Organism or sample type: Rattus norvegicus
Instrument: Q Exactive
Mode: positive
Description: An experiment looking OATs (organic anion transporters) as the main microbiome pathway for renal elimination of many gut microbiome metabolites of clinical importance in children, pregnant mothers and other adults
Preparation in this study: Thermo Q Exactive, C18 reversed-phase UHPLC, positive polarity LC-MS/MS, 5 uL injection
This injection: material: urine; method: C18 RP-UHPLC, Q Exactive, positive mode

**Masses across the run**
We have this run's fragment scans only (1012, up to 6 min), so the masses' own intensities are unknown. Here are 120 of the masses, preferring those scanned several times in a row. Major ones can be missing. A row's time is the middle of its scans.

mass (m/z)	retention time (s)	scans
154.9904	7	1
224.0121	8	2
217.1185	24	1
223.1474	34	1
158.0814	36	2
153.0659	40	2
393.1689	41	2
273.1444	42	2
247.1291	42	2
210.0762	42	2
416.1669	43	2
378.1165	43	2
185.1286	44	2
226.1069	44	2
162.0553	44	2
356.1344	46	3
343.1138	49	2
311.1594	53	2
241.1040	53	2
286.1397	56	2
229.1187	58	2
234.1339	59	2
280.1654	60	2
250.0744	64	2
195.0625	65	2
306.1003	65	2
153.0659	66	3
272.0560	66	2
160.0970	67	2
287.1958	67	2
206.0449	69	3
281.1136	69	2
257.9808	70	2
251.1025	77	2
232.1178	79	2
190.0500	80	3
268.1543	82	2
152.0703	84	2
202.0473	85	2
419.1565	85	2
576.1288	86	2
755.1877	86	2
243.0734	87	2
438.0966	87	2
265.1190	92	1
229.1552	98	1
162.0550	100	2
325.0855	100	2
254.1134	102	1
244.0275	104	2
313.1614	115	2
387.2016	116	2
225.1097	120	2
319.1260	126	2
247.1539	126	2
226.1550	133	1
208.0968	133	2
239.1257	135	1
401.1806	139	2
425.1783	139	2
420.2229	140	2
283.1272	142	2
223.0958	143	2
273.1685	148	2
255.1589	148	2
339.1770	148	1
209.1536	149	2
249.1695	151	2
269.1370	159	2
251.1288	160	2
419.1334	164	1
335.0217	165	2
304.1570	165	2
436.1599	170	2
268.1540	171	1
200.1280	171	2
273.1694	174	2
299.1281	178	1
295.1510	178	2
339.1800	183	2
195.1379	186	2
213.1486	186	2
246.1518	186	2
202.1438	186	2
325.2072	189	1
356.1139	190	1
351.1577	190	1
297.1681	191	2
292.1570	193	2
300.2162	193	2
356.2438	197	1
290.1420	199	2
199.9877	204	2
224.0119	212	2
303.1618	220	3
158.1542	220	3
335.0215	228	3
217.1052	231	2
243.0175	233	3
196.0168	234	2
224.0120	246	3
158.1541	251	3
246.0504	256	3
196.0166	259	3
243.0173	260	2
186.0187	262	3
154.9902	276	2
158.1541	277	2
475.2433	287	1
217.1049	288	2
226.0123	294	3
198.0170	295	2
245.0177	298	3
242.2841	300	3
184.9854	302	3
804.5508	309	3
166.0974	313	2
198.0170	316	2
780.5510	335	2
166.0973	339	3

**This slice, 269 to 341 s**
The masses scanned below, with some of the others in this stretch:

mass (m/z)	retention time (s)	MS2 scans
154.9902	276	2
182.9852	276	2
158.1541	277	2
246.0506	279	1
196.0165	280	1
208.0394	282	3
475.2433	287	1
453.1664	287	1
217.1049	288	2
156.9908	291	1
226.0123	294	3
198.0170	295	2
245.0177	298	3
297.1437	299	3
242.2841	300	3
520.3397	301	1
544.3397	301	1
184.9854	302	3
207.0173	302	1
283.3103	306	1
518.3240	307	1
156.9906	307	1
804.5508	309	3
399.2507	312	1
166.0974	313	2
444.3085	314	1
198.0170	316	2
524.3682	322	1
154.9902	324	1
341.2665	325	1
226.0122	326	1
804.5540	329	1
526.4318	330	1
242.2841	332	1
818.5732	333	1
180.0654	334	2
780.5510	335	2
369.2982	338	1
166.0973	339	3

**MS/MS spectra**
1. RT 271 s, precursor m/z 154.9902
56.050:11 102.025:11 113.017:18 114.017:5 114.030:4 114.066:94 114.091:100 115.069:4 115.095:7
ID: No formula scored well. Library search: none.

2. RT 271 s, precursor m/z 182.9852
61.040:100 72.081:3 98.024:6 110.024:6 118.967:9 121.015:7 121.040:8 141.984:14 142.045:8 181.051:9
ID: No formula scored well. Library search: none.

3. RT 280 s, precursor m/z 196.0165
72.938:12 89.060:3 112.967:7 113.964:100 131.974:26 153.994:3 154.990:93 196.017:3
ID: Likely inorganic or metal-containing ion.

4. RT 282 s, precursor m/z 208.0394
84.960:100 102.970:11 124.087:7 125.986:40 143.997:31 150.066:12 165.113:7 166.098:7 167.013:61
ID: Reads as calcium adduct ion (CaC7H10N3O2+).

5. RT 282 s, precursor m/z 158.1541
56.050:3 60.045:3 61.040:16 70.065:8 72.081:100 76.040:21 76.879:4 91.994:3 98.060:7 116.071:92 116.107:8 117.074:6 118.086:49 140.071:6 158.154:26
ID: Likely formula C9H19NO ([M+H]+, ion C9H20NO+). Much of the strong signal is not assigned to this ion.

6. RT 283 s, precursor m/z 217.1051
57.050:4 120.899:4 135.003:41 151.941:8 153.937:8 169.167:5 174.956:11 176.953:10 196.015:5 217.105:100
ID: Likely inorganic or metal-containing ion. A better scan would help confirm this.

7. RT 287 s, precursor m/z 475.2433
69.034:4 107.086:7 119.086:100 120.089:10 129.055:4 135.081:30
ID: Fragments with one fitting formula: 135.081 C9H11O+, 119.086 C9H11+, 107.086 C8H11+. Tentative formulas, best first: C25H35N2O7+, score 0.30. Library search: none.

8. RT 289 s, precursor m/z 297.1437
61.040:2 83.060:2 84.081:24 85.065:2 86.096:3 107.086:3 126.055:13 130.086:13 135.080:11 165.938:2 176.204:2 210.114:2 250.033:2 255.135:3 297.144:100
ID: Likely formula C14H20N2O5 ([M+H]+, ion C14H21N2O5+). Likely class: Carboxylic acids and derivatives.
Ranked candidates:
  CC(=O)NC(CCCCn1ccc(=O)c(O)c1C)C(=O)O as [M+H]+ (in silico), p=0.07
  CC(=O)NC(CCCC[n+]1cc(O)cc(CO)c1)C(=O)O as [M]+, p=0.06
  CC(=O)NC(CCCCn1cc(O)c(=O)cc1C)C(=O)O as [M+H]+ (in silico), p=0.05
  none of these, p=0.82
Peaks:
  297.144 C14H21N2O5+ (precursor)
  255.135 C12H19N2O4+ (loss of C2H2O)
  135.080 C9H11O+
  130.086 C6H12NO2+
  126.055 C6H8NO2+
  107.086 C8H11+
  86.096 C5H12N+
  85.065 C5H9O+
  84.081 C5H10N+
  83.060 C4H7N2+

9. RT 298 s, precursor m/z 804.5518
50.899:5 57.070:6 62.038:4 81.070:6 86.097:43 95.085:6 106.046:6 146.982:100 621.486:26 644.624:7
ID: Likely formula C44H80NO8P ([M+Na]+, ion C44H80NNaO8P+). Likely class: Glycerophospholipids.
Peaks:
  146.982 C2H5NaO4P+
  95.085 C7H11+
  86.097 C5H12N+
  81.070 C6H9+
  57.070 C4H9+

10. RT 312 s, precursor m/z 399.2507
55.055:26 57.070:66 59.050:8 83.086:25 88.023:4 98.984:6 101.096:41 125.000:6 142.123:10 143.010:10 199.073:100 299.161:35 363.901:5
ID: Ion formula C18H40O7P+; adduct and structure open. Likely class: Organic phosphoric acids and derivatives.
Peaks:
  299.161 C12H28O6P+
  199.073 C6H16O5P+
  143.010 C2H8O5P+
  125.000 C2H6O4P+
  101.096 C6H13O+
  98.984 H4O4P+
  83.086 C6H11+
  59.050 C3H7O+
  57.070 C4H9+
  55.055 C4H7+

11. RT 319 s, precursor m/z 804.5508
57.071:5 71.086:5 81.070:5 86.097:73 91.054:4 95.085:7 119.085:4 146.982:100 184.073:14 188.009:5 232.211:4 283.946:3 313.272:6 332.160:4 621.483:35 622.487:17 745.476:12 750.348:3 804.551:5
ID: Likely formula C44H80NO8P ([M+Na]+, ion C44H80NNaO8P+). Likely class: Glycerophospholipids.
Peaks:
  804.551 C44H80NNaO8P+ (precursor)
  745.476 C41H71NaO8P+ (loss of C3H9N)
  188.009 C4H8NNaO4P+
  146.982 C2H5NaO4P+
  95.085 C7H11+
  86.097 C5H12N+
  81.070 C6H9+
  71.086 C5H11+
  57.071 C4H9+

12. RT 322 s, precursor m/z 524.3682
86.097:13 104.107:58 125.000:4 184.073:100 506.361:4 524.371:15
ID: Lipid LPC 18:0 (C26H54NO7P, [M+H]+), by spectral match.
Peaks:
  524.371 C26H55NO7P+ (precursor)
  506.361 C26H53NO6P+ (loss of H2O)
  184.073 C5H15NO4P+
  125.000 C2H6O4P+
  104.107 C5H14NO+
  86.097 C5H12N+

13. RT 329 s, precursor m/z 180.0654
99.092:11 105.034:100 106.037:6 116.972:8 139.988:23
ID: Ion formula C9H10NO3+; adduct and structure open. Likely class: Benzene and substituted derivatives.
Peaks:
  105.034 C7H5O+ (loss of C2H5NO2)

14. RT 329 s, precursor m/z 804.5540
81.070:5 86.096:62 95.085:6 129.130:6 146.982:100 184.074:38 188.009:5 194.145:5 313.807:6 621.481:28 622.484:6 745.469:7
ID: Likely formula C44H80NO8P ([M+Na]+, ion C44H80NNaO8P+).
Peaks:
  188.009 C4H8NNaO4P+
  146.982 C2H5NaO4P+
  95.085 C7H11+
  86.096 C5H12N+
  81.070 C6H9+

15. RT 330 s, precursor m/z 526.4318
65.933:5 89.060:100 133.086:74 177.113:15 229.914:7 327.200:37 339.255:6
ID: Likely formula C27H56O8 ([M+NH4]+, ion C27H60NO8+).
Ranked candidates for C27H56O8 [M+NH4]+:
  CCCCCCCCCCCCCOCCOCCOCCOCCOCCOCCOCCO, p=0.19
  CCCCCCCCCCCC(C)OCCOCCOCCOCCOCCOCCOCCO (in silico), p=0.10
  none of these, p=0.71
Peaks:
  327.200 C14H31O8+

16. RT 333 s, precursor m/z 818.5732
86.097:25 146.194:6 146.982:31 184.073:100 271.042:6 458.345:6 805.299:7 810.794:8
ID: Ion formula C45H82NNaO8P+; adduct and structure open.
Peaks:
  146.982 C2H5NaO4P+
  86.097 C5H12N+

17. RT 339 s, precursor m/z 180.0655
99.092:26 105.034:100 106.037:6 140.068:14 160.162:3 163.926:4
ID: Ion formula C9H10NO3+; adduct and structure open.
Peaks:
  105.034 C7H5O+ (loss of C2H5NO2)

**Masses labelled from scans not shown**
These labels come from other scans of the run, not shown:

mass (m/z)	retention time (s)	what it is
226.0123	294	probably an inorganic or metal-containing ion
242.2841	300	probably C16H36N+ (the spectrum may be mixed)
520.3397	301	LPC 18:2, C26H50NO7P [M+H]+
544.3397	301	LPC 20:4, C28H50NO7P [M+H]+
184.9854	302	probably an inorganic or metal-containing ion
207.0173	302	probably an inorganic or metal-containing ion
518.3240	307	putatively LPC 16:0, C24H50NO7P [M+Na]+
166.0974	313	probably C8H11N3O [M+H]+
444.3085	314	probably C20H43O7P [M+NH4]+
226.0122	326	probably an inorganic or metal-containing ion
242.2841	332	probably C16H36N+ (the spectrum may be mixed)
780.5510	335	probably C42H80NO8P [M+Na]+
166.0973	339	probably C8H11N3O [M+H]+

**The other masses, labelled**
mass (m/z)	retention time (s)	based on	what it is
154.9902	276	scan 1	unassigned
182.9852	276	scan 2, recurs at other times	unassigned (perhaps background, or a peak's tail)
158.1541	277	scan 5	probably C9H19NO [M+H]+ (the spectrum may be mixed)
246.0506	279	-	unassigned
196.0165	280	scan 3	probably an inorganic or metal-containing ion
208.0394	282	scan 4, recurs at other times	probably a calcium adduct ion (perhaps background, or a peak's tail)
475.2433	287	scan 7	unassigned
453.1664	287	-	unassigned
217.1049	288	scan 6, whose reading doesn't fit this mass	unassigned
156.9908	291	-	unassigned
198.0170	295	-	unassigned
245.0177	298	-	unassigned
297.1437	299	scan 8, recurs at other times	probably C14H20N2O5 [M+H]+ (perhaps background, or a peak's tail)
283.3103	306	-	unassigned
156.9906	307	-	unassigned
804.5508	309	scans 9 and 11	probably C44H80NO8P [M+Na]+
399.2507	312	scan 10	C18H40O7P+
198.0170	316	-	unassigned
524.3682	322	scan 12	putatively LPC 18:0, C26H54NO7P [M+H]+
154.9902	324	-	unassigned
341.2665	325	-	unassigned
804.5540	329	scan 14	probably C44H80NO8P [M+Na]+
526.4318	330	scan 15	probably C27H56O8 [M+NH4]+
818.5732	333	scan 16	C45H82NNaO8P+
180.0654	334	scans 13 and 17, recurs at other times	C9H10NO3+ (perhaps background, or a peak's tail)
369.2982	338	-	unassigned